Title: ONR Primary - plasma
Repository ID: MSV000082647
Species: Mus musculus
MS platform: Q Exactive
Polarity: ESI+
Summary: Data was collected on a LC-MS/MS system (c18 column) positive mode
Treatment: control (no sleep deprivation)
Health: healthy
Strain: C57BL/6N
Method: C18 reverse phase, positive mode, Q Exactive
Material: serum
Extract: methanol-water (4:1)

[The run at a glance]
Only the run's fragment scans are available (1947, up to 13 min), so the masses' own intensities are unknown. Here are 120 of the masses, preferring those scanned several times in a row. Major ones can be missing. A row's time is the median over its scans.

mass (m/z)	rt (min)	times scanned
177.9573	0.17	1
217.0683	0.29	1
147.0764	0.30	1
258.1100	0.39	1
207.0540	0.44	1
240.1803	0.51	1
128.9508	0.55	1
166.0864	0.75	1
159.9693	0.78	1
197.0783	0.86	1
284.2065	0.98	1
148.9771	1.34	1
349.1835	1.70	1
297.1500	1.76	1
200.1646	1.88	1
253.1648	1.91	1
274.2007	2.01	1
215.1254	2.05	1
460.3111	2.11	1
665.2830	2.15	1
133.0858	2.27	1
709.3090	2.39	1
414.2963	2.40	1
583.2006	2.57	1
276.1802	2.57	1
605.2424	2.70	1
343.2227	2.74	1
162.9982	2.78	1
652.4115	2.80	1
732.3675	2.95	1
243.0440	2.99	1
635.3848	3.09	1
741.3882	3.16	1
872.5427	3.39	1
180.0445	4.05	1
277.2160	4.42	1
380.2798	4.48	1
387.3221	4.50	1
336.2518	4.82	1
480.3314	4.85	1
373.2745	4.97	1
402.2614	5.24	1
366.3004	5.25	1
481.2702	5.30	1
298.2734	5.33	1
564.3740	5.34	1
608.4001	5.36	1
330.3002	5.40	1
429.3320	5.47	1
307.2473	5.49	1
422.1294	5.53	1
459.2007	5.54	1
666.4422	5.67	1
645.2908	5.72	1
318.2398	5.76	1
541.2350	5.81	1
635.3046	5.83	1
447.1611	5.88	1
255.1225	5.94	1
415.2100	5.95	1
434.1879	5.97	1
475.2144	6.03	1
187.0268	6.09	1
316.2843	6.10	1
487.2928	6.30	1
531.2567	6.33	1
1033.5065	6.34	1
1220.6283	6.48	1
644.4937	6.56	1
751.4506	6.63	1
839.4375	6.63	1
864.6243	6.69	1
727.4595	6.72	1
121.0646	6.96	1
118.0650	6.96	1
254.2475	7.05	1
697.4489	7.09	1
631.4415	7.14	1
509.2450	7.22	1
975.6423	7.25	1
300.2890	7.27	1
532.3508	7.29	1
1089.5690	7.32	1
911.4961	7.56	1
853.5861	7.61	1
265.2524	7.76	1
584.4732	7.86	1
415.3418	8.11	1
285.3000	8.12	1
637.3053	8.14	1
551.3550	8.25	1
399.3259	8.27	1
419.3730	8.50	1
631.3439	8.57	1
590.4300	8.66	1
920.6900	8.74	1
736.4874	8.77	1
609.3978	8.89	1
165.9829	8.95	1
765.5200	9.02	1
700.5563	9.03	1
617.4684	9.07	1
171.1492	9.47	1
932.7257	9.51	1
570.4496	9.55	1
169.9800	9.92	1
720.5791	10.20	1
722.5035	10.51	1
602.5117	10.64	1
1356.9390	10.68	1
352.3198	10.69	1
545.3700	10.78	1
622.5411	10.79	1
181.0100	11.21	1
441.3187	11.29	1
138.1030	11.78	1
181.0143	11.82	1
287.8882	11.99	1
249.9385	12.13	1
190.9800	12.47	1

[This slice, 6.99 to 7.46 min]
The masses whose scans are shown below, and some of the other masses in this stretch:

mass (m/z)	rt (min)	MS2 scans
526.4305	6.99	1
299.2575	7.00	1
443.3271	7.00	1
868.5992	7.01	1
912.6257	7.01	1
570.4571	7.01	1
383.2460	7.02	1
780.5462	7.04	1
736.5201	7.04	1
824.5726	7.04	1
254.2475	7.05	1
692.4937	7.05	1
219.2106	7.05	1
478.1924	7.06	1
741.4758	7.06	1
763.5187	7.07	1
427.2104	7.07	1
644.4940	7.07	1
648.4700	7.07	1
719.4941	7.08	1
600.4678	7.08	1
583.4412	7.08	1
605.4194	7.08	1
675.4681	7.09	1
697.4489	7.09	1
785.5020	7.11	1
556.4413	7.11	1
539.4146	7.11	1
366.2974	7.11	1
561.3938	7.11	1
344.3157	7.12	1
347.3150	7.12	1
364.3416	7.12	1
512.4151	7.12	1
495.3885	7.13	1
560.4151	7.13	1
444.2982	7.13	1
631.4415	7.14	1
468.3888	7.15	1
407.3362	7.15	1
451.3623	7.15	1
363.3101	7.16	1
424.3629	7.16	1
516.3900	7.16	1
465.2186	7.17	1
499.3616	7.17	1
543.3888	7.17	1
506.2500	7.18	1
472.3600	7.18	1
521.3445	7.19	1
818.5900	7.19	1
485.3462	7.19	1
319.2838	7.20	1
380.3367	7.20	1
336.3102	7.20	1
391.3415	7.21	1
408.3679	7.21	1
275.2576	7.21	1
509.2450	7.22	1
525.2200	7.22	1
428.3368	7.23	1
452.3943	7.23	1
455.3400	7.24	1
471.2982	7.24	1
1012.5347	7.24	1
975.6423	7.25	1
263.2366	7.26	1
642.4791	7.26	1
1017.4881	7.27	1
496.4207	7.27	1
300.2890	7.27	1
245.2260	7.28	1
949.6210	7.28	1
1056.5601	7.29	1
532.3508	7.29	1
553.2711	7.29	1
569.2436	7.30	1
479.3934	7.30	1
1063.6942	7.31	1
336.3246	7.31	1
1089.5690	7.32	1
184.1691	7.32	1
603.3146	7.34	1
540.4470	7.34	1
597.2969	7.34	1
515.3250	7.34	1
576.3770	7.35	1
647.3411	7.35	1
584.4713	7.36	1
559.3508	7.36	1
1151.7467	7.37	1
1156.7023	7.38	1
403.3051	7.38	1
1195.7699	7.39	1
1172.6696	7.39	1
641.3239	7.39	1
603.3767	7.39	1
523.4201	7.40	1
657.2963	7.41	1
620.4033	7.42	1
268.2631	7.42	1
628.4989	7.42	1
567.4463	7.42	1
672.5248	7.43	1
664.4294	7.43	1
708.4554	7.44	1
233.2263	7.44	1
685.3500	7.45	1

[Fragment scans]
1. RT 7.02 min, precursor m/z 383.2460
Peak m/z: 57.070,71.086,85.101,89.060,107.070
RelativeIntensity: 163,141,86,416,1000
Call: Tentatively 2-(2-tetradecoxyethoxy)ethyl hydrogen sulfate, CCCCCCCCCCCCCCOCCOCCOS(=O)(=O)O or a related isomer (C18H38O6S, [M+H]+).
Assigned peaks: 57.070: C4H9+ | 71.086: C5H11+ | 85.101: C6H13+ | 89.060: C4H9O2+ | 107.070: C4H11O3+

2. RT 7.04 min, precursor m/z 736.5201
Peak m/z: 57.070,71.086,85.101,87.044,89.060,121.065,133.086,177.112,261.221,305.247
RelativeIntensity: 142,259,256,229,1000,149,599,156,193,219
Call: C38H74NO12+; most likely C38H70O12 as [M+NH4]+. No structure assigned.
Structure candidates for C38H70O12 [M+NH4]+, most likely first: CCCCCCCCCCc1ccc(OCCOCCOCCOCCOCCOCCOCCOCCOCCOCCOCCO)cc1 (in silico) 0.12 | other 0.88
Assigned peaks: 57.070: C4H9+ | 71.086: C5H11+ | 85.101: C6H13+ | 87.044: C4H7O2+ | 89.060: C4H9O2+ | 121.065: C8H9O+ | 177.112: C8H17O4+ | 261.221: C18H29O+ | 305.247: C20H33O2+

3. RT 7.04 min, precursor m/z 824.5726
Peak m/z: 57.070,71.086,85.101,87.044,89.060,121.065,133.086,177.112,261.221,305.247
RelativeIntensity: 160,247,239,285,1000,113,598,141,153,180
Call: C42H82NO14+; most likely C42H78O14 as [M+NH4]+. No structure assigned.
Structure candidates for C42H78O14 [M+NH4]+, most likely first: CCCCCCCCCCc1ccc(OCCOCCOCCOCCOCCOCCOCCOCCOCCOCCOCCOCCOCCO)cc1 (in silico) 0.13 | other 0.87
Assigned peaks: 57.070: C4H9+ | 71.086: C5H11+ | 85.101: C6H13+ | 87.044: C4H7O2+ | 89.060: C4H9O2+ | 121.065: C8H9O+ | 177.112: C8H17O4+ | 261.221: C18H29O+ | 305.247: C20H33O2+

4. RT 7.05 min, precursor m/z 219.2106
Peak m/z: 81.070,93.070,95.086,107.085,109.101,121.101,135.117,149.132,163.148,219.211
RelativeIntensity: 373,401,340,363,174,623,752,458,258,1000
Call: Ion formula C16H27+; adduct and structure open.
Assigned peaks: 81.070: C6H9+ (C10H18 lost) | 93.070: C7H9+ (C9H18 lost) | 95.086: C7H11+ (C9H16 lost) | 107.085: C8H11+ (C8H16 lost) | 109.101: C8H13+ (C8H14 lost) | 121.101: C9H13+ (C7H14 lost) | 135.117: C10H15+ (C6H12 lost) | 149.132: C11H17+ (C5H10 lost) | 163.148: C12H19+ (C4H8 lost) | 219.211: precursor

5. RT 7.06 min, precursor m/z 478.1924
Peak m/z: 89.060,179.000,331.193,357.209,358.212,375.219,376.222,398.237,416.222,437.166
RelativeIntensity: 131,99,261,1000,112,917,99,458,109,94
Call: Losses from the precursor: SO3 to 398.237. Low-mass fragments fit 89.060 C4H9O2+. No formula scored well. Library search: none.

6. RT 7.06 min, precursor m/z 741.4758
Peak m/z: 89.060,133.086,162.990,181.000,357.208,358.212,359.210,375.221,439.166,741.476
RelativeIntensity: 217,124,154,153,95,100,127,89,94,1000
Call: Elutes with scan 2, and together they fit one molecule, C38H70O12, as [M+NH4]+ there and [M+Na]+ here. That would make the ion C38H70NaO12+.
Assigned peaks: 89.060: C4H9O2+ | 741.476: precursor

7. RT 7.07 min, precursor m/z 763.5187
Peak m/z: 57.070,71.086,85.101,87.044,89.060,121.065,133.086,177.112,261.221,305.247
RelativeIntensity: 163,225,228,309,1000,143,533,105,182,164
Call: Best ion formula, uncertain: C40H75O13+.
Assigned peaks: 57.070: C4H9+ | 71.086: C5H11+ | 85.101: C6H13+ | 87.044: C4H7O2+ | 89.060: C4H9O2+ | 121.065: C8H9O+ | 177.112: C8H17O4+ | 261.221: C18H29O+ | 305.247: C20H33O2+

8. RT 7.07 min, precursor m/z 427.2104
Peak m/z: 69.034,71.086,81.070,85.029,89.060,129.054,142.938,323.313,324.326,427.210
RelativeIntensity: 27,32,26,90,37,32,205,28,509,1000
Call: Comes out with scan 1, and the two masses fit one molecule, C18H38O6S, as [M+H]+ there and [M+2Na-H]+ here. Going by this scan only: Low-mass fragments fit 129.054 C6H9O3+, 89.060 C4H9O2+, 85.029 C4H5O2+, 81.070 C6H9+, 71.086 C5H11+, 69.034 C4H5O+. No formula scored well. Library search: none.

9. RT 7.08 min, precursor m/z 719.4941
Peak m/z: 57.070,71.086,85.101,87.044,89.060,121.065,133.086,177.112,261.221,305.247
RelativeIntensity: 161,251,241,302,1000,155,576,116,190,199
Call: Appears at about the same time as scan 2, and the two masses fit one molecule, C38H70O12, as [M+NH4]+ there and [M+H]+ here. The ion is then C38H71O12+.
Structure candidates for C38H70O12 [M+H]+, most likely first: CCCCCCCCCCc1ccc(OCCOCCOCCOCCOCCOCCOCCOCCOCCOCCOCCO)cc1 (in silico) 0.14 | other 0.86
Assigned peaks: 57.070: C4H9+ | 71.086: C5H11+ | 85.101: C6H13+ | 87.044: C4H7O2+ | 89.060: C4H9O2+ | 121.065: C8H9O+ | 177.112: C8H17O4+ | 261.221: C18H29O+ | 305.247: C20H33O2+

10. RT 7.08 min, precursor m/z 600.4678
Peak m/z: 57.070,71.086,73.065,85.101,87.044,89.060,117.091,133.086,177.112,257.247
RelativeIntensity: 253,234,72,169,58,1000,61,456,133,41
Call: C30H62O10, seen as [M+NH4]+. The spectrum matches Polidocanol, CCCCCCCCCCCCOCCOCCOCCOCCOCCOCCOCCOCCOCCO (MSI level 2). Chain isomers are possible.
Assigned peaks: 57.070: C4H9+ | 71.086: C5H11+ | 73.065: C4H9O+ | 85.101: C6H13+ | 87.044: C4H7O2+ | 89.060: C4H9O2+ | 117.091: C6H13O2+ | 177.112: C8H17O4+ | 257.247: C16H33O2+

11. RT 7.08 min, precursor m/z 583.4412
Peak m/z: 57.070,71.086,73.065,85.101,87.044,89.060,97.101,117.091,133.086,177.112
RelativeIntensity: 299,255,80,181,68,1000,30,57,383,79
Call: Appears at about the same time as scan 10, and together they fit one molecule, C30H62O10, as [M+NH4]+ there and [M+H]+ here. Polidocanol, CCCCCCCCCCCCOCCOCCOCCOCCOCCOCCOCCOCCOCCO or a close isomer (C30H62O10, [M+H]+). Class: Organooxygen compounds.
Structure candidates for C30H62O10 [M+H]+, most likely first: Polidocanol, CCCCCCCCCCCCOCCOCCOCCOCCOCCOCCOCCOCCOCCO 0.43 | other 0.57
Assigned peaks: 57.070: C4H9+ | 71.086: C5H11+ | 73.065: C4H9O+ | 85.101: C6H13+ | 87.044: C4H7O2+ | 89.060: C4H9O2+ | 117.091: C6H13O2+ | 177.112: C8H17O4+

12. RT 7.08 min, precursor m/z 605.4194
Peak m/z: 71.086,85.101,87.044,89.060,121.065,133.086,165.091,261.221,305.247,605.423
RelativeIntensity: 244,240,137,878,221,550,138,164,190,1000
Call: Low-mass fragments fit 121.065 C8H9O+, 89.060 C4H9O2+, 87.044 C4H7O2+, 85.101 C6H13+, 71.086 C5H11+. No formula scored well. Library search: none.

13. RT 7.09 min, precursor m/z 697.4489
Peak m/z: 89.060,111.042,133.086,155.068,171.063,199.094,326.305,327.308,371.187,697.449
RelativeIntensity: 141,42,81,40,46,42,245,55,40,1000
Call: Best ion formula, uncertain: C36H66NaO11+.
Structure candidates for C36H66O11 [M+Na]+, most likely first: CCCCCc1ccc(OCCOCCOCCOCCOCCOCCOCCOCCOCCOCCO)c(CCCCC)c1 0.38 | other 0.62
Assigned peaks: 89.060: C4H9O2+ | 111.042: C4H8NaO2+ | 155.068: C6H12NaO3+ | 171.063: C6H12NaO4+ | 199.094: C8H16NaO4+ | 371.187: C22H27O5+ | 697.449: precursor

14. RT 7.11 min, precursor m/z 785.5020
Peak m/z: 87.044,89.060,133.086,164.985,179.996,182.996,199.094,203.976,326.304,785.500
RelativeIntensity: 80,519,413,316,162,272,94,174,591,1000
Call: Best ion formula, uncertain: C40H74NaO13+. Another ion of the same compound would help confirm this.

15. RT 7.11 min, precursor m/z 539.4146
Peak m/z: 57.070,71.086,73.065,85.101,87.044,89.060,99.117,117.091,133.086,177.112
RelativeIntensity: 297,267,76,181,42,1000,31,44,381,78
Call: Likely Octaethylene glycol monododecyl ether, CCCCCCCCCCCCOCCOCCOCCOCCOCCOCCOCCOCCO or a close isomer (C28H58O9, [M+H]+).
Assigned peaks: 57.070: C4H9+ | 71.086: C5H11+ | 73.065: C4H9O+ | 85.101: C6H13+ | 87.044: C4H7O2+ | 89.060: C4H9O2+ | 117.091: C6H13O2+ | 177.112: C8H17O4+

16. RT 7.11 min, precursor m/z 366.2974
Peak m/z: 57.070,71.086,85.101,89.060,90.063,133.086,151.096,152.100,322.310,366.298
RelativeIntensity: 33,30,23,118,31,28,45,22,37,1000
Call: Likely N,N-bis(2-hydroxyethyl)hexadecanamide, CCCCCCCCCCCCCCCC(=O)N(CCO)CCO or a close isomer (C20H41NO3, [M+Na]+). Another ion of the same compound would help confirm this.
Assigned peaks: 57.070: C4H9+ | 71.086: C5H11+ | 85.101: C6H13+ | 366.298: precursor

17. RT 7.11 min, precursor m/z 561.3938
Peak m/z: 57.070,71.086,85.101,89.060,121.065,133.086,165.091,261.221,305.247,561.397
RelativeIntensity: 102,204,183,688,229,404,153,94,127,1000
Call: Low-mass fragments fit 121.065 C8H9O+, 89.060 C4H9O2+, 85.101 C6H13+, 71.086 C5H11+, 57.070 C4H9+. No formula scored well. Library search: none.

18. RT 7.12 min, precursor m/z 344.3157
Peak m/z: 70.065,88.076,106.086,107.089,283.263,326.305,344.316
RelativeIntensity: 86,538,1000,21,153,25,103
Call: Elutes with scan 16, and the two masses fit one molecule, C20H41NO3, as [M+Na]+ there and [M+H]+ here. Likely N,N-bis(2-hydroxyethyl)hexadecanamide, CCCCCCCCCCCCCCCC(=O)N(CCO)CCO or a close isomer (C20H41NO3, [M+H]+).
Assigned peaks: 70.065: C4H8N+ | 88.076: C4H10NO+ | 106.086: C4H12NO2+ | 283.263: C18H35O2+ (C2H7NO lost) | 344.316: precursor

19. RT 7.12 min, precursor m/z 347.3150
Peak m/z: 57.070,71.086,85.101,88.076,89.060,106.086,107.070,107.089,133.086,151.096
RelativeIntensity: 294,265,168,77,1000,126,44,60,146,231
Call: Tentatively 2-[2-(2-tetradecoxyethoxy)ethoxy]ethanol, CCCCCCCCCCCCCCOCCOCCOCCO or a related isomer (C20H42O4, [M+H]+).
Structure candidates for C20H42O4 [M+H]+, most likely first: 2-[2-(2-tetradecoxyethoxy)ethoxy]ethanol, CCCCCCCCCCCCCCOCCOCCOCCO 0.41 | other 0.59
Assigned peaks: 57.070: C4H9+ | 71.086: C5H11+ | 85.101: C6H13+ | 107.070: C4H11O3+ | 151.096: C6H15O4+ (C14H28 lost)

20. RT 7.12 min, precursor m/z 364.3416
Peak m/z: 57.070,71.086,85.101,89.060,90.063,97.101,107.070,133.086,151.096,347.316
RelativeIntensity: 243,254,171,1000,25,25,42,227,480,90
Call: Appears at about the same time as scan 19, and the two masses fit one molecule, C20H42O4, as [M+H]+ there and [M+NH4]+ here. Tentatively 2-[2-(2-tetradecoxyethoxy)ethoxy]ethanol, CCCCCCCCCCCCCCOCCOCCOCCO or a related isomer (C20H42O4, [M+NH4]+).
Structure candidates for C20H42O4 [M+NH4]+, most likely first: 2-[2-(2-tetradecoxyethoxy)ethoxy]ethanol, CCCCCCCCCCCCCCOCCOCCOCCO 0.41 | other 0.59
Assigned peaks: 57.070: C4H9+ | 71.086: C5H11+ | 85.101: C6H13+ | 107.070: C4H11O3+ | 151.096: C6H15O4+ | 347.316: C20H43O4+ (NH3 lost)

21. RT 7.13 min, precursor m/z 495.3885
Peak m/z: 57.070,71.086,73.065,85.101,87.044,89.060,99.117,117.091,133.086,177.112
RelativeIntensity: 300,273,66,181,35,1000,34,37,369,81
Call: Tentatively Dodecylheptaglycol, CCCCCCCCCCCCOCCOCCOCCOCCOCCOCCOCCO or a related isomer (C26H54O8, [M+H]+).
Structure candidates for C26H54O8 [M+H]+, most likely first: Dodecylheptaglycol, CCCCCCCCCCCCOCCOCCOCCOCCOCCOCCOCCO 0.32 | other 0.68
Assigned peaks: 57.070: C4H9+ | 71.086: C5H11+ | 73.065: C4H9O+ | 85.101: C6H13+ | 89.060: C4H9O2+ | 177.112: C8H17O4+

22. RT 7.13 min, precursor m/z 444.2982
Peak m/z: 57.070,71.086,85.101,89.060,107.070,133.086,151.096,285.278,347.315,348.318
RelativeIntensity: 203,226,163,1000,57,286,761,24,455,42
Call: Likely 2-[2-(2-tetradecoxyethoxy)ethoxy]ethyl hydrogen sulfate, CCCCCCCCCCCCCCOCCOCCOCCOS(=O)(=O)O or a close isomer (C20H42O7S, [M+NH4]+). Class: Organic sulfuric acids and derivatives.
Assigned peaks: 57.070: C4H9+ | 71.086: C5H11+ | 85.101: C6H13+ | 89.060: C4H9O2+ | 107.070: C4H11O3+ | 151.096: C6H15O4+ | 347.315: C20H43O4+ (H3NO3S lost)

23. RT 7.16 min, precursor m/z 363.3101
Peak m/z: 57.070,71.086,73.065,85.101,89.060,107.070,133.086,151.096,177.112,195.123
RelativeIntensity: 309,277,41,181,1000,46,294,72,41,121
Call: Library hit: 3,6,9,12-Tetraoxatetracosan-1-ol; C20H42O5; [M+H]+; C(CCCCCCCCC)CCOCCOCCOCCOCCO. The spectrum does not place double bonds or branches.
Assigned peaks: 57.070: C4H9+ | 71.086: C5H11+ | 73.065: C4H9O+ | 85.101: C6H13+ | 107.070: C4H11O3+ | 151.096: C6H15O4+ | 195.123: C8H19O5+ (C12H24 lost)

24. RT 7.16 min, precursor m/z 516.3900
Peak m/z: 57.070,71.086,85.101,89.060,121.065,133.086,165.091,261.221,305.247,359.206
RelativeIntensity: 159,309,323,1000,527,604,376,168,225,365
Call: Tentatively CCCCCCCCCCc1ccc(OCCOCCOCCOCCOCCOCCO)cc1 or a related isomer (C28H50O7, [M+NH4]+).
Structure candidates for C28H50O7 [M+NH4]+, most likely first: CCCCCCCCCCc1ccc(OCCOCCOCCOCCOCCOCCO)cc1 0.30 | CCCCCCCC(C)(C)c1ccc(OCCOCCOCCOCCOCCOCCO)cc1 (in silico) 0.03 | other 0.67
Assigned peaks: 57.070: C4H9+ | 71.086: C5H11+ | 85.101: C6H13+ | 121.065: C8H9O+ | 165.091: C10H13O2+ | 261.221: C18H29O+ | 359.206: C18H31O7+ (C10H23N lost)

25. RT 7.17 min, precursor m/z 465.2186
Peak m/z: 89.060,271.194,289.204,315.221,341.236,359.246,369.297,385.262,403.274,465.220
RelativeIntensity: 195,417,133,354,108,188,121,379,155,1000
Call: Losses from the precursor: SO3 to 385.262. Low-mass fragments fit 89.060 C4H9O2+. No formula scored well. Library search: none.

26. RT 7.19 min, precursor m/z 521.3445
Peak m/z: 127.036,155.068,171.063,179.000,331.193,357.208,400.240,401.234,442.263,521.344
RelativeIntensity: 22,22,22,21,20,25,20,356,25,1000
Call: Comes out with scan 24, and together they fit one molecule, C28H50O7, as [M+NH4]+ there and [M+Na]+ here. So this ion is probably C28H50NaO7+.

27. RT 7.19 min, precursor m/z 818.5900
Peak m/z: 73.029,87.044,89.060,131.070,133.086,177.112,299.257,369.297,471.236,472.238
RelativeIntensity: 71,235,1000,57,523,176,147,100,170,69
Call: Low-mass fragments fit 131.070 C6H11O3+, 89.060 C4H9O2+, 87.044 C4H7O2+, 73.029 C3H5O2+. No formula scored well. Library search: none.

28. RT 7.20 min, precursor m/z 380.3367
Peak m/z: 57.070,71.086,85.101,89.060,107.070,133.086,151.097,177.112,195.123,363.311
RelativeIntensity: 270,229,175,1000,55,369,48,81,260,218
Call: Elutes with scan 23, and the two masses fit one molecule, C20H42O5, as [M+H]+ there and [M+NH4]+ here. 3,6,9,12-Tetraoxatetracosan-1-ol, CCCCCCCCCCCCOCCOCCOCCOCCO or a close isomer (C20H42O5, [M+NH4]+).
Structure candidates for C20H42O5 [M+NH4]+, most likely first: 3,6,9,12-Tetraoxatetracosan-1-ol, CCCCCCCCCCCCOCCOCCOCCOCCO 0.49 | 2-[2-[2-[2-(5-methylundecoxy)ethoxy]ethoxy]ethoxy]ethanol, CCCCCCC(C)CCCCOCCOCCOCCOCCO 0.05 | other 0.46
Assigned peaks: 57.070: C4H9+ | 71.086: C5H11+ | 85.101: C6H13+ | 107.070: C4H11O3+ | 151.097: C6H15O4+ | 195.123: C8H19O5+ (C12H27N lost) | 363.311: C20H43O5+ (NH3 lost)

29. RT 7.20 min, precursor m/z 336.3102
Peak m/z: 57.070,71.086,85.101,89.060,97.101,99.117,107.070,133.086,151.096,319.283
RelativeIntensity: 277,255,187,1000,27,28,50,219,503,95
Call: Triethylene Glycol Monododecyl Ether, CCCCCCCCCCCCOCCOCCOCCO or a close isomer (C18H38O4, [M+NH4]+).
Structure candidates for C18H38O4 [M+NH4]+, most likely first: Triethylene Glycol Monododecyl Ether, CCCCCCCCCCCCOCCOCCOCCO 0.39 | 2-[2-[2-(10-methylundecoxy)ethoxy]ethoxy]ethanol, CC(C)CCCCCCCCCOCCOCCOCCO 0.03 | other 0.58
Assigned peaks: 57.070: C4H9+ | 71.086: C5H11+ | 85.101: C6H13+ | 107.070: C4H11O3+ | 151.096: C6H15O4+ (C12H27N lost) | 319.283: C18H39O4+ (NH3 lost)

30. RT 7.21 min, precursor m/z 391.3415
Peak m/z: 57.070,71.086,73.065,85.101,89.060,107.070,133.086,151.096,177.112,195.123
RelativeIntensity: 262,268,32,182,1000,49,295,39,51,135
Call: Ion formula C22H47O5+; adduct and structure open.
Assigned peaks: 57.070: C4H9+ | 71.086: C5H11+ | 85.101: C6H13+ | 107.070: C4H11O3+ | 195.123: C8H19O5+ (C14H28 lost)

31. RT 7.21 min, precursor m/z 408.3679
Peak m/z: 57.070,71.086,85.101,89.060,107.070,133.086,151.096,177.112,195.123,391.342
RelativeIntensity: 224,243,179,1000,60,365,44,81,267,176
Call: Tentatively 2-[2-[2-(2-tetradecoxyethoxy)ethoxy]ethoxy]ethanol, CCCCCCCCCCCCCCOCCOCCOCCOCCO or a related isomer (C22H46O5, [M+NH4]+).
Structure candidates for C22H46O5 [M+NH4]+, most likely first: 2-[2-[2-(2-tetradecoxyethoxy)ethoxy]ethoxy]ethanol, CCCCCCCCCCCCCCOCCOCCOCCOCCO 0.40 | other 0.60
Assigned peaks: 57.070: C4H9+ | 71.086: C5H11+ | 85.101: C6H13+ | 107.070: C4H11O3+ | 151.096: C6H15O4+ | 195.123: C8H19O5+ | 391.342: C22H47O5+ (NH3 lost)

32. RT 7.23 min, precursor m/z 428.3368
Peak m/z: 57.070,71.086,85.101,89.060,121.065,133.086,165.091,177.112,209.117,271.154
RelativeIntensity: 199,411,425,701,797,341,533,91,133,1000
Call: Ion formula C24H46NO5+; adduct and structure open.
Assigned peaks: 57.070: C4H9+ | 71.086: C5H11+ | 85.101: C6H13+ | 121.065: C8H9O+ | 165.091: C10H13O2+ | 209.117: C12H17O3+ | 271.154: C14H23O5+ (C10H23N lost)

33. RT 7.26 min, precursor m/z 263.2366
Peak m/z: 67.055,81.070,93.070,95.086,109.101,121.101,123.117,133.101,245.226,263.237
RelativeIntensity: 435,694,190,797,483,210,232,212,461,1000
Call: Ion formula C18H31O+; adduct and structure open.
Assigned peaks: 67.055: C5H7+ (C13H24O lost) | 81.070: C6H9+ (C12H22O lost) | 93.070: C7H9+ (C11H22O lost) | 95.086: C7H11+ (C11H20O lost) | 109.101: C8H13+ (C10H18O lost) | 121.101: C9H13+ (C9H18O lost) | 123.117: C9H15+ (C9H16O lost) | 245.226: C18H29+ (H2O lost) | 263.237: precursor

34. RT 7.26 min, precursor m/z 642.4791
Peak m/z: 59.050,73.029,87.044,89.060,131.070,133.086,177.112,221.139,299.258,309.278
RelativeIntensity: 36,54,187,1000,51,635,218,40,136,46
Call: Level 3: related to the [M+NH4]+ ion of Polidocanol, CCCCCCCCCCCCOCCOCCOCCOCCOCCOCCOCCOCCOCCO, with +C2H2O (+42.0106 Da). Likely C32H64O11, observed as [M+NH4]+. Treat the relationship as a lead only.
Assigned peaks: 87.044: C4H7O2+ | 89.060: C4H9O2+ | 131.070: C6H11O3+ | 177.112: C8H17O4+ | 221.139: C10H21O5+ | 299.258: C18H35O3+

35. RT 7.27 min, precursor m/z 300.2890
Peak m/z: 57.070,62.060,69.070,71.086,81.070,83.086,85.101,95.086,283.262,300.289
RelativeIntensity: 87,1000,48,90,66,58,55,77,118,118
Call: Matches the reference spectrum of Palmitoylethanolamide. Formula C18H37NO2, ion [M+H]+, structure C(C)CCCCCCCCCCCCCC(=O)NCCO. Lipid shorthand: NAE 16:0. Chain, branch and double-bond positions are not determined.
Assigned peaks: 57.070: C4H9+ | 62.060: C2H8NO+ | 69.070: C5H9+ | 71.086: C5H11+ | 81.070: C6H9+ | 83.086: C6H11+ | 85.101: C6H13+ | 95.086: C7H11+ | 283.262: C18H35O2+ (NH3 lost) | 300.289: precursor

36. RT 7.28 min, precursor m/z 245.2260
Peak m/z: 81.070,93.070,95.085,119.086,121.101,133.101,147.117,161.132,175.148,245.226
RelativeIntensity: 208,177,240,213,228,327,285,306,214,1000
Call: Ion formula C18H29+; adduct and structure open.
Assigned peaks: 81.070: C6H9+ (C12H20 lost) | 93.070: C7H9+ (C11H20 lost) | 95.085: C7H11+ (C11H18 lost) | 119.086: C9H11+ (C9H18 lost) | 121.101: C9H13+ (C9H16 lost) | 147.117: C11H15+ (C7H14 lost) | 161.132: C12H17+ (C6H12 lost) | 175.148: C13H19+ (C5H10 lost) | 245.226: precursor

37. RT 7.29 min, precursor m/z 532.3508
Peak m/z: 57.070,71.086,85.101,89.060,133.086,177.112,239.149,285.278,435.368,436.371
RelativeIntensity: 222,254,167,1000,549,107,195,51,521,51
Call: Tentatively CCCCCCCCCCCCCCOCCOCCOCCOCCOCCOS(=O)(=O)O or a related isomer (C24H50O9S, [M+NH4]+). Class: Organic sulfuric acids and derivatives.
Assigned peaks: 57.070: C4H9+ | 71.086: C5H11+ | 85.101: C6H13+ | 89.060: C4H9O2+ | 177.112: C8H17O4+ | 239.149: C10H23O6+ | 285.278: C18H37O2+ | 435.368: C24H51O6+ (H3NO3S lost)

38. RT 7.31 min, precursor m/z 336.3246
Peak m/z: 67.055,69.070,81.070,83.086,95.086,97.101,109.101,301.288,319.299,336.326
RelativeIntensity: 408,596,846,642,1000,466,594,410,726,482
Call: C22H42NO+; most likely C22H41NO as [M+H]+. No structure assigned.
Assigned peaks: 67.055: C5H7+ | 69.070: C5H9+ | 81.070: C6H9+ | 83.086: C6H11+ | 95.086: C7H11+ | 97.101: C7H13+ | 109.101: C8H13+ | 301.288: C22H37+ (H2O + NH3 lost) | 319.299: C22H39O+ (NH3 lost) | 336.326: precursor

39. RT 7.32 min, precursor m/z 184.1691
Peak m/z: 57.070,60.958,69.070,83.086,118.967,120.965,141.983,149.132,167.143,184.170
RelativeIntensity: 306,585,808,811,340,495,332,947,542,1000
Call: Ion formula C11H22NO+; adduct and structure open.
Structure candidates for C11H23NO2 [M+H-H2O]+, most likely first: 3-hydroxyundecanamide, CCCCCCCCC(O)CC(N)=O 0.23 | other 0.77
Assigned peaks: 57.070: C4H9+ (C7H13NO lost) | 69.070: C5H9+ (C6H13NO lost) | 83.086: C6H11+ (C5H11NO lost) | 149.132: C11H17+ (H2O + NH3 lost) | 167.143: C11H19O+ (NH3 lost) | 184.170: precursor

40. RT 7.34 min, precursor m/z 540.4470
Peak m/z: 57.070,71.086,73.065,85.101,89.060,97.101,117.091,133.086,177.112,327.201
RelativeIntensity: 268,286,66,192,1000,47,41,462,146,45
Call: C28H62NO8+; most likely C28H58O8 as [M+NH4]+. No structure assigned.
Structure candidates for C28H58O8 [M+NH4]+, most likely first: CCCCCCCCCCCCCCOCCOCCOCCOCCOCCOCCOCCO 0.48 | other 0.52
Assigned peaks: 57.070: C4H9+ | 71.086: C5H11+ | 73.065: C4H9O+ | 85.101: C6H13+ | 97.101: C7H13+ | 117.091: C6H13O2+ | 327.201: C14H31O8+

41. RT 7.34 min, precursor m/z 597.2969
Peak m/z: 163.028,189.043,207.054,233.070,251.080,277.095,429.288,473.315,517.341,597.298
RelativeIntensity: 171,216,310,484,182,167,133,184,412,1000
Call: Losses from the precursor: SO3 to 517.341. No formula scored well. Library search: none.

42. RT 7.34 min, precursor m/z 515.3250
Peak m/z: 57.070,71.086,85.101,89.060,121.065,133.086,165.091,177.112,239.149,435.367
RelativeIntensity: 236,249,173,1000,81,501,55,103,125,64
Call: Appears at about the same time as scan 37, and the two masses fit one molecule, C24H50O9S, as [M+NH4]+ there and [M+H]+ here. That would make the ion C24H51O9S+.
Assigned peaks: 57.070: C4H9+ | 71.086: C5H11+ | 85.101: C6H13+ | 89.060: C4H9O2+ | 121.065: C8H9O+ | 165.091: C10H13O2+ | 177.112: C8H17O4+ | 239.149: C10H23O6+ | 435.367: C24H51O6+ (SO3 lost)

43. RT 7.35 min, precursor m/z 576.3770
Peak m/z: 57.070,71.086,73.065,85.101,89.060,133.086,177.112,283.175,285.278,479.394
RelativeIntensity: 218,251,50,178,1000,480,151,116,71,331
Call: Tentatively CCCCCCCCCCCCCCOCCOCCOCCOCCOCCOCCOS(=O)(=O)O or a related isomer (C26H54O10S, [M+NH4]+).
Assigned peaks: 57.070: C4H9+ | 71.086: C5H11+ | 73.065: C4H9O+ | 85.101: C6H13+ | 89.060: C4H9O2+ | 177.112: C8H17O4+ | 283.175: C12H27O7+ | 285.278: C18H37O2+ | 479.394: C26H55O7+ (H3NO3S lost)

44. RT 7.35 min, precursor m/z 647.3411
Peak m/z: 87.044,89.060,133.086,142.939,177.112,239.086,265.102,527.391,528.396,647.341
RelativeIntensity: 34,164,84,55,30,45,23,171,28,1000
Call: Low-mass fragments fit 89.060 C4H9O2+, 87.044 C4H7O2+. No formula scored well. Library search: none.

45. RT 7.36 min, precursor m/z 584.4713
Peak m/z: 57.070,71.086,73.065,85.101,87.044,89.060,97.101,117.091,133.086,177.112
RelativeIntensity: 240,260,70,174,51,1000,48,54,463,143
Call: Tentatively CCCCCCCCCCCCCCOCCOCCOCCOCCOCCOCCOCCOCCO or a related isomer (C30H62O9, [M+NH4]+).
Assigned peaks: 57.070: C4H9+ | 71.086: C5H11+ | 73.065: C4H9O+ | 85.101: C6H13+ | 87.044: C4H7O2+ | 89.060: C4H9O2+ | 97.101: C7H13+ | 117.091: C6H13O2+ | 177.112: C8H17O4+

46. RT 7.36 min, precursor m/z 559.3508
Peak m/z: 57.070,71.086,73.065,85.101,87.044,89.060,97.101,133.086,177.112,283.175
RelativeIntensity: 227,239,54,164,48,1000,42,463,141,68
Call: Comes out with scan 43, and together they fit one molecule, C26H54O10S, as [M+NH4]+ there and [M+H]+ here. Tentatively CCCCCCCCCCCCCCOCCOCCOCCOCCOCCOCCOS(=O)(=O)O or a related isomer (C26H54O10S, [M+H]+).
Assigned peaks: 57.070: C4H9+ | 71.086: C5H11+ | 73.065: C4H9O+ | 85.101: C6H13+ | 87.044: C4H7O2+ | 89.060: C4H9O2+ | 97.101: C7H13+ | 177.112: C8H17O4+ | 283.175: C12H27O7+

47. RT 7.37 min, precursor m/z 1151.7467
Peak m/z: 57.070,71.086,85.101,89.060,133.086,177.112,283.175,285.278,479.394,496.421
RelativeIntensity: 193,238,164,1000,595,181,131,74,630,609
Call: Low-mass fragments fit 89.060 C4H9O2+, 85.101 C6H13+, 71.086 C5H11+, 57.070 C4H9+. No formula scored well. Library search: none.

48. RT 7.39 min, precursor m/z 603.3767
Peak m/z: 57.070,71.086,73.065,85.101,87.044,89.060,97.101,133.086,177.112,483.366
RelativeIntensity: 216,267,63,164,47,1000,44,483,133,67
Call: Tentatively CCCCCCCCCCCCCCOCCOCCOCCOCCOCCOCCOCCOS(=O)(=O)O or a related isomer (C28H58O11S, [M+H]+).
Assigned peaks: 57.070: C4H9+ | 71.086: C5H11+ | 73.065: C4H9O+ | 85.101: C6H13+ | 87.044: C4H7O2+ | 89.060: C4H9O2+ | 97.101: C7H13+ | 177.112: C8H17O4+

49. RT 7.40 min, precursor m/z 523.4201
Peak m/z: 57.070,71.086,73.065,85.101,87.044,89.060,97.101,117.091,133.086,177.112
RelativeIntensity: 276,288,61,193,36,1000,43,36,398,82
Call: Appears at about the same time as scan 40, and the two masses fit one molecule, C28H58O8, as [M+NH4]+ there and [M+H]+ here. Tentatively CCCCCCCCCCCCCCOCCOCCOCCOCCOCCOCCOCCO or a related isomer (C28H58O8, [M+H]+).
Structure candidates for C28H58O8 [M+H]+, most likely first: CCCCCCCCCCCCCCOCCOCCOCCOCCOCCOCCOCCO 0.30 | CCCCCCCCCCCC(C)COCCOCCOCCOCCOCCOCCOCCO (in silico) 0.03 | other 0.67
Assigned peaks: 57.070: C4H9+ | 71.086: C5H11+ | 73.065: C4H9O+ | 85.101: C6H13+ | 97.101: C7H13+

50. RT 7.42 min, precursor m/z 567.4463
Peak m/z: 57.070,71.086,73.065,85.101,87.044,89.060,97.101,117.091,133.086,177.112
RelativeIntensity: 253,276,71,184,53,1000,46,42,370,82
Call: Appears at about the same time as scan 45, and together they fit one molecule, C30H62O9, as [M+NH4]+ there and [M+H]+ here. Tentatively CCCCCCCCCCCCCCOCCOCCOCCOCCOCCOCCOCCOCCO or a related isomer (C30H62O9, [M+H]+). Class: Organooxygen compounds.
Assigned peaks: 57.070: C4H9+ | 71.086: C5H11+ | 73.065: C4H9O+ | 85.101: C6H13+ | 87.044: C4H7O2+ | 89.060: C4H9O2+ | 97.101: C7H13+ | 117.091: C6H13O2+ | 177.112: C8H17O4+

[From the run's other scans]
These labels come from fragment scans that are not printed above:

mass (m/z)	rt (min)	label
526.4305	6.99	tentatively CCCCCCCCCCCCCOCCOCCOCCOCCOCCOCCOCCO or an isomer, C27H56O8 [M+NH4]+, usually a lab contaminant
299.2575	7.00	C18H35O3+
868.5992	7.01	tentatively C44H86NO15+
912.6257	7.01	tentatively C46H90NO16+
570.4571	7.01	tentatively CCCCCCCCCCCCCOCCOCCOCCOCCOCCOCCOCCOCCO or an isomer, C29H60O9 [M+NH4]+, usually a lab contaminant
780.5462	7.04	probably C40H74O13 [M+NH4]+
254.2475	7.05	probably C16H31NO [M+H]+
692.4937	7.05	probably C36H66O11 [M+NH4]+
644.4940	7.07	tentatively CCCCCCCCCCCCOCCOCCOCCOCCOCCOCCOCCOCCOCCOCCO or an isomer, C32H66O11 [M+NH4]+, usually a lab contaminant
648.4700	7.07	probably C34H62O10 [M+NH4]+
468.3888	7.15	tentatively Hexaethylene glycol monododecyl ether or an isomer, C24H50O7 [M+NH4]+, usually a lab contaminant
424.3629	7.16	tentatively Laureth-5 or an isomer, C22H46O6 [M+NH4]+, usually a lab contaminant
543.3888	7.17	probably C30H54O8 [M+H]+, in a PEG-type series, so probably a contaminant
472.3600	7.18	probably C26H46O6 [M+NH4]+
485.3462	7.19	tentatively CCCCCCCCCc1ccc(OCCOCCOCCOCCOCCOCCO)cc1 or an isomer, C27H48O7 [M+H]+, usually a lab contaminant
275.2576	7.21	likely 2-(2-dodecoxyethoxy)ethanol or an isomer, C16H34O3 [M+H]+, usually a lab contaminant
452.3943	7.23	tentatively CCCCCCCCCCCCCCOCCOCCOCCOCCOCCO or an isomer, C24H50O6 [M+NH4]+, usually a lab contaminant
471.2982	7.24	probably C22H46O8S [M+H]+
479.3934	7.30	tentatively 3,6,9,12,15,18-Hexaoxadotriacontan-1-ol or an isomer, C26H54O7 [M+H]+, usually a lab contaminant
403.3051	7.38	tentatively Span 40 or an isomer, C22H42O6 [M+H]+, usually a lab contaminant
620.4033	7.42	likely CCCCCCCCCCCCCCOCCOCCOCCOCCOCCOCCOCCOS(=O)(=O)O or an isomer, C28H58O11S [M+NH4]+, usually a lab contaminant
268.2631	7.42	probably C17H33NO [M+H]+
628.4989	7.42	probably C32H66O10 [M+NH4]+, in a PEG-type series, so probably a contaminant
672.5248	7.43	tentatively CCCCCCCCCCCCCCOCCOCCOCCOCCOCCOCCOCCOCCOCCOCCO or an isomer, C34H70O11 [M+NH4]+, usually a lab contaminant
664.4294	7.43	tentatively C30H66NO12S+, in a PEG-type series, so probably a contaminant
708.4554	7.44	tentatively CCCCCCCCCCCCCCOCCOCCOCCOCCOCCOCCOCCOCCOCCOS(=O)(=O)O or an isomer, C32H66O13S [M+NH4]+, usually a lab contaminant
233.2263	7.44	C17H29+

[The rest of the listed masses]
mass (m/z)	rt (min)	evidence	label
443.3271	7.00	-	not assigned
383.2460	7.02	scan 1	tentatively 2-(2-tetradecoxyethoxy)ethyl hydrogen sulfate or an isomer, C18H38O6S [M+H]+, usually a lab contaminant
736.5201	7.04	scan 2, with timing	probably [M+NH4]+ of the molecule that gives 719.4941 (C38H70O12), in a PEG-type series, so probably a contaminant
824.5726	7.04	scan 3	probably C42H78O14 [M+NH4]+
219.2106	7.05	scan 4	C16H27+
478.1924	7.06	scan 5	not assigned
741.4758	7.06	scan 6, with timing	probably [M+Na]+ of the molecule that gives 719.4941 (C38H70O12), in a PEG-type series, so probably a contaminant
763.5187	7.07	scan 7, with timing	probably [M+H]+ of the molecule that gives 780.5462 (C40H74O13)
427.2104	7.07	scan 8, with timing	probably [M+2Na-H]+ of the molecule that gives 383.2460 (C18H38O6S), usually a lab contaminant
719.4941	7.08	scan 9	probably C38H70O12 [M+H]+, in a PEG-type series, so probably a contaminant
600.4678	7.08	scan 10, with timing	probably [M+NH4]+ of the molecule that gives 583.4412 (Polidocanol or an isomer), usually a lab contaminant
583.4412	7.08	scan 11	Polidocanol or an isomer, C30H62O10 [M+H]+, usually a lab contaminant
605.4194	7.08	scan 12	not assigned
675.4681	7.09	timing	probably [M+H]+ of the molecule that gives 692.4937 (C36H66O11)
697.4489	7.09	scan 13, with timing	probably [M+Na]+ of the molecule that gives 692.4937 (C36H66O11)
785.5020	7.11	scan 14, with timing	probably [M+Na]+ of the molecule that gives 780.5462 (C40H74O13)
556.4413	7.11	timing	probably [M+NH4]+ of the molecule that gives 539.4146 (likely Octaethylene glycol monododecyl ether or an isomer), usually a lab contaminant
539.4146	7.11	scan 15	likely Octaethylene glycol monododecyl ether or an isomer, C28H58O9 [M+H]+, usually a lab contaminant
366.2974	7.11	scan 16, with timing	probably [M+Na]+ of the molecule that gives 344.3157 (likely N,N-bis(2-hydroxyethyl)hexadecanamide or an isomer), usually a lab contaminant
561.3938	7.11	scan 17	not assigned
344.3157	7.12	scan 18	likely N,N-bis(2-hydroxyethyl)hexadecanamide or an isomer, C20H41NO3 [M+H]+, usually a lab contaminant
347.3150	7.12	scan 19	tentatively 2-[2-(2-tetradecoxyethoxy)ethoxy]ethanol or an isomer, C20H42O4 [M+H]+, usually a lab contaminant
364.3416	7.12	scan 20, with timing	probably [M+NH4]+ of the molecule that gives 347.3150 (tentatively 2-[2-(2-tetradecoxyethoxy)ethoxy]ethanol or an isomer), usually a lab contaminant
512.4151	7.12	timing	probably [M+NH4]+ of the molecule that gives 495.3885 (tentatively Dodecylheptaglycol or an isomer), usually a lab contaminant
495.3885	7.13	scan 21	tentatively Dodecylheptaglycol or an isomer, C26H54O8 [M+H]+, usually a lab contaminant
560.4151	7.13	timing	probably [M+NH4]+ of the molecule that gives 543.3888 (C30H54O8), in a PEG-type series, so probably a contaminant
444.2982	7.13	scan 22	likely 2-[2-(2-tetradecoxyethoxy)ethoxy]ethyl hydrogen sulfate or an isomer, C20H42O7S [M+NH4]+, usually a lab contaminant
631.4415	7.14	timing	probably [M+H]+ of the molecule that gives 648.4700 (C34H62O10)
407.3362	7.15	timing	probably [M+H]+ of the molecule that gives 424.3629 (tentatively Laureth-5 or an isomer), usually a lab contaminant
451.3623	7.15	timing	probably [M+H]+ of the molecule that gives 468.3888 (tentatively Hexaethylene glycol monododecyl ether or an isomer), usually a lab contaminant
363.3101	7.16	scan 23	putatively 3,6,9,12-Tetraoxatetracosan-1-ol or an isomer, C20H42O5 [M+H]+, usually a lab contaminant
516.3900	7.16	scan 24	tentatively CCCCCCCCCCc1ccc(OCCOCCOCCOCCOCCOCCO)cc1 or an isomer, C28H50O7 [M+NH4]+, usually a lab contaminant
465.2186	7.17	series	probably a PEG-type polymer or detergent, in a series 44.026 Da apart in neutral mass
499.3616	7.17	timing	probably [M+H]+ of the molecule that gives 516.3900 (tentatively CCCCCCCCCCc1ccc(OCCOCCOCCOCCOCCOCCO)cc1 or an isomer), usually a lab contaminant
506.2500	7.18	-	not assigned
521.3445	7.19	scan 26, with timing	probably [M+Na]+ of the molecule that gives 516.3900 (tentatively CCCCCCCCCCc1ccc(OCCOCCOCCOCCOCCOCCO)cc1 or an isomer), usually a lab contaminant
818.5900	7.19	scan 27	not assigned
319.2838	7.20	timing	probably [M+H]+ of the molecule that gives 336.3102 (Triethylene Glycol Monododecyl Ether or an isomer), usually a lab contaminant
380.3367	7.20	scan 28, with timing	probably [M+NH4]+ of the molecule that gives 363.3101 (putatively 3,6,9,12-Tetraoxatetracosan-1-ol or an isomer), usually a lab contaminant
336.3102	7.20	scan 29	Triethylene Glycol Monododecyl Ether or an isomer, C18H38O4 [M+NH4]+, usually a lab contaminant
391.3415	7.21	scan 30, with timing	probably [M+H]+ of the molecule that gives 408.3679 (C22H46O5), usually a lab contaminant
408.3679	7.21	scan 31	tentatively 2-[2-[2-(2-tetradecoxyethoxy)ethoxy]ethoxy]ethanol or an isomer, C22H46O5 [M+NH4]+, usually a lab contaminant
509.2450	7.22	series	probably a PEG-type polymer or detergent, in a series 44.026 Da apart in neutral mass
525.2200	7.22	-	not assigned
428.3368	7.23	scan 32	C24H46NO5+
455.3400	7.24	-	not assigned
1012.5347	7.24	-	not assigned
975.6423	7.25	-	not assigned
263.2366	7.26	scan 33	C18H31O+
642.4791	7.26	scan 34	probably C32H64O11 [M+NH4]+
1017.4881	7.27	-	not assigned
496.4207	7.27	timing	probably [M+NH4]+ of the molecule that gives 479.3934 (tentatively 3,6,9,12,15,18-Hexaoxadotriacontan-1-ol or an isomer), usually a lab contaminant
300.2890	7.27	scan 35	putatively Palmitoylethanolamide or an isomer, C18H37NO2 [M+H]+
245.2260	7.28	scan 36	C18H29+
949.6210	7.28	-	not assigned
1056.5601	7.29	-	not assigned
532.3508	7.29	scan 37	tentatively CCCCCCCCCCCCCCOCCOCCOCCOCCOCCOS(=O)(=O)O or an isomer, C24H50O9S [M+NH4]+, usually a lab contaminant
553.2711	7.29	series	probably a PEG-type polymer or detergent, in a series 44.026 Da apart in neutral mass
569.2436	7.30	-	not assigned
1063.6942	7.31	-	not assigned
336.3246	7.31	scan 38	probably C22H41NO [M+H]+
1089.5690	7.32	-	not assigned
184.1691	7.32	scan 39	C11H22NO+
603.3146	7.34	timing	probably [M+2Na-H]+ of the molecule that gives 559.3508 (tentatively CCCCCCCCCCCCCCOCCOCCOCCOCCOCCOCCOS(=O)(=O)O or an isomer), usually a lab contaminant
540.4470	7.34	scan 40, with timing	probably [M+NH4]+ of the molecule that gives 523.4201 (tentatively CCCCCCCCCCCCCCOCCOCCOCCOCCOCCOCCOCCO or an isomer), usually a lab contaminant
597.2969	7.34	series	probably a PEG-type polymer or detergent, in a series 44.026 Da apart in neutral mass
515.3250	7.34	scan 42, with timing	probably [M+H]+ of the molecule that gives 532.3508 (tentatively CCCCCCCCCCCCCCOCCOCCOCCOCCOCCOS(=O)(=O)O or an isomer), usually a lab contaminant
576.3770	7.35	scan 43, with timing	probably [M+NH4]+ of the molecule that gives 559.3508 (tentatively CCCCCCCCCCCCCCOCCOCCOCCOCCOCCOCCOS(=O)(=O)O or an isomer), usually a lab contaminant
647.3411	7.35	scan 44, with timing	probably [M+2Na-H]+ of the molecule that gives 620.4033 (C28H58O11S), usually a lab contaminant
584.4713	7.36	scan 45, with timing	probably [M+NH4]+ of the molecule that gives 567.4463 (tentatively CCCCCCCCCCCCCCOCCOCCOCCOCCOCCOCCOCCOCCO or an isomer), usually a lab contaminant
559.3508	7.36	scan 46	tentatively CCCCCCCCCCCCCCOCCOCCOCCOCCOCCOCCOS(=O)(=O)O or an isomer, C26H54O10S [M+H]+, usually a lab contaminant
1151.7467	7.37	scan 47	not assigned
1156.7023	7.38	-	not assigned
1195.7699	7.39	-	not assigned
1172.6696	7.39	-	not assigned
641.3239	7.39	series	probably a PEG-type polymer or detergent, in a series 44.026 Da apart in neutral mass
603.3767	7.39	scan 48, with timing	probably [M+H]+ of the molecule that gives 620.4033 (C28H58O11S), usually a lab contaminant
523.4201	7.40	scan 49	tentatively CCCCCCCCCCCCCCOCCOCCOCCOCCOCCOCCOCCO or an isomer, C28H58O8 [M+H]+, usually a lab contaminant
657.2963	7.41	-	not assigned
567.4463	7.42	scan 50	tentatively CCCCCCCCCCCCCCOCCOCCOCCOCCOCCOCCOCCOCCO or an isomer, C30H62O9 [M+H]+, usually a lab contaminant
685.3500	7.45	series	probably a PEG-type polymer or detergent, in a series 44.026 Da apart in neutral mass

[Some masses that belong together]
- At 7.02 min, 2 masses probably come from one molecule, tentatively 2-(2-tetradecoxyethoxy)ethyl hydrogen sulfate or an isomer (C18H38O6S), usually a lab contaminant: 383.2460 [M+H]+ and 427.2104 [M+2Na-H]+.
- At 7.04 min, 3 masses probably come from one molecule, C40H74O13: 780.5462 [M+NH4]+, 763.5187 [M+H]+ and 785.5020 [M+Na]+.
- At 7.05 min, 3 masses probably come from one molecule, C36H66O11: 692.4937 [M+NH4]+, 675.4681 [M+H]+ and 697.4489 [M+Na]+.
- At 7.07 min, 2 masses probably come from one molecule, C34H62O10: 648.4700 [M+NH4]+ and 631.4415 [M+H]+.
- At 7.08 min, 3 masses probably come from one molecule, C38H70O12, in a PEG-type series, so probably a contaminant: 719.4941 [M+H]+, 741.4758 [M+Na]+ and 736.5201 [M+NH4]+.
- At 7.08 min, 2 masses probably come from one molecule, Polidocanol or an isomer (C30H62O10), usually a lab contaminant: 583.4412 [M+H]+ and 600.4678 [M+NH4]+.
- At 7.11 min, 2 masses probably come from one molecule, likely Octaethylene glycol monododecyl ether or an isomer (C28H58O9), usually a lab contaminant: 539.4146 [M+H]+ and 556.4413 [M+NH4]+.
- At 7.12 min, 2 masses probably come from one molecule, likely N,N-bis(2-hydroxyethyl)hexadecanamide or an isomer (C20H41NO3), usually a lab contaminant: 344.3157 [M+H]+ and 366.2974 [M+Na]+.
- At 7.12 min, 2 masses probably come from one molecule, tentatively 2-[2-(2-tetradecoxyethoxy)ethoxy]ethanol or an isomer (C20H42O4), usually a lab contaminant: 347.3150 [M+H]+ and 364.3416 [M+NH4]+.
- At 7.13 min, 2 masses probably come from one molecule, tentatively Dodecylheptaglycol or an isomer (C26H54O8), usually a lab contaminant: 495.3885 [M+H]+ and 512.4151 [M+NH4]+.
- At 7.15 min, 2 masses probably come from one molecule, tentatively Hexaethylene glycol monododecyl ether or an isomer (C24H50O7), usually a lab contaminant: 468.3888 [M+NH4]+ and 451.3623 [M+H]+.
- At 7.16 min, 2 masses probably come from one molecule, putatively 3,6,9,12-Tetraoxatetracosan-1-ol or an isomer (C20H42O5), usually a lab contaminant: 363.3101 [M+H]+ and 380.3367 [M+NH4]+.
- At 7.16 min, 2 masses probably come from one molecule, tentatively Laureth-5 or an isomer (C22H46O6), usually a lab contaminant: 424.3629 [M+NH4]+ and 407.3362 [M+H]+.
- At 7.16 min, 3 masses probably come from one molecule, tentatively CCCCCCCCCCc1ccc(OCCOCCOCCOCCOCCOCCO)cc1 or an isomer (C28H50O7), usually a lab contaminant: 516.3900 [M+NH4]+, 499.3616 [M+H]+ and 521.3445 [M+Na]+.
- At 7.17 min, 2 masses probably come from one molecule, C30H54O8, in a PEG-type series, so probably a contaminant: 543.3888 [M+H]+ and 560.4151 [M+NH4]+.
- At 7.20 min, 2 masses probably come from one molecule, Triethylene Glycol Monododecyl Ether or an isomer (C18H38O4), usually a lab contaminant: 336.3102 [M+NH4]+ and 319.2838 [M+H]+.
- At 7.21 min, 2 masses probably come from one molecule, tentatively 2-[2-[2-(2-tetradecoxyethoxy)ethoxy]ethoxy]ethanol or an isomer (C22H46O5), usually a lab contaminant: 408.3679 [M+NH4]+ and 391.3415 [M+H]+.
- At 7.29 min, 2 masses probably come from one molecule, tentatively CCCCCCCCCCCCCCOCCOCCOCCOCCOCCOS(=O)(=O)O or an isomer (C24H50O9S), usually a lab contaminant: 532.3508 [M+NH4]+ and 515.3250 [M+H]+.
- At 7.30 min, 2 masses probably come from one molecule, tentatively 3,6,9,12,15,18-Hexaoxadotriacontan-1-ol or an isomer (C26H54O7), usually a lab contaminant: 479.3934 [M+H]+ and 496.4207 [M+NH4]+.
- At 7.36 min, 3 masses probably come from one molecule, tentatively CCCCCCCCCCCCCCOCCOCCOCCOCCOCCOCCOS(=O)(=O)O or an isomer (C26H54O10S), usually a lab contaminant: 559.3508 [M+H]+, 576.3770 [M+NH4]+ and 603.3146 [M+2Na-H]+.
- At 7.40 min, 2 masses probably come from one molecule, tentatively CCCCCCCCCCCCCCOCCOCCOCCOCCOCCOCCOCCO or an isomer (C28H58O8), usually a lab contaminant: 523.4201 [M+H]+ and 540.4470 [M+NH4]+.
- At 7.42 min, 3 masses probably come from one molecule, likely CCCCCCCCCCCCCCOCCOCCOCCOCCOCCOCCOCCOS(=O)(=O)O or an isomer (C28H58O11S), usually a lab contaminant: 620.4033 [M+NH4]+, 603.3767 [M+H]+ and 647.3411 [M+2Na-H]+.
- At 7.42 min, 2 masses probably come from one molecule, tentatively CCCCCCCCCCCCCCOCCOCCOCCOCCOCCOCCOCCOCCO or an isomer (C30H62O9), usually a lab contaminant: 567.4463 [M+H]+ and 584.4713 [M+NH4]+.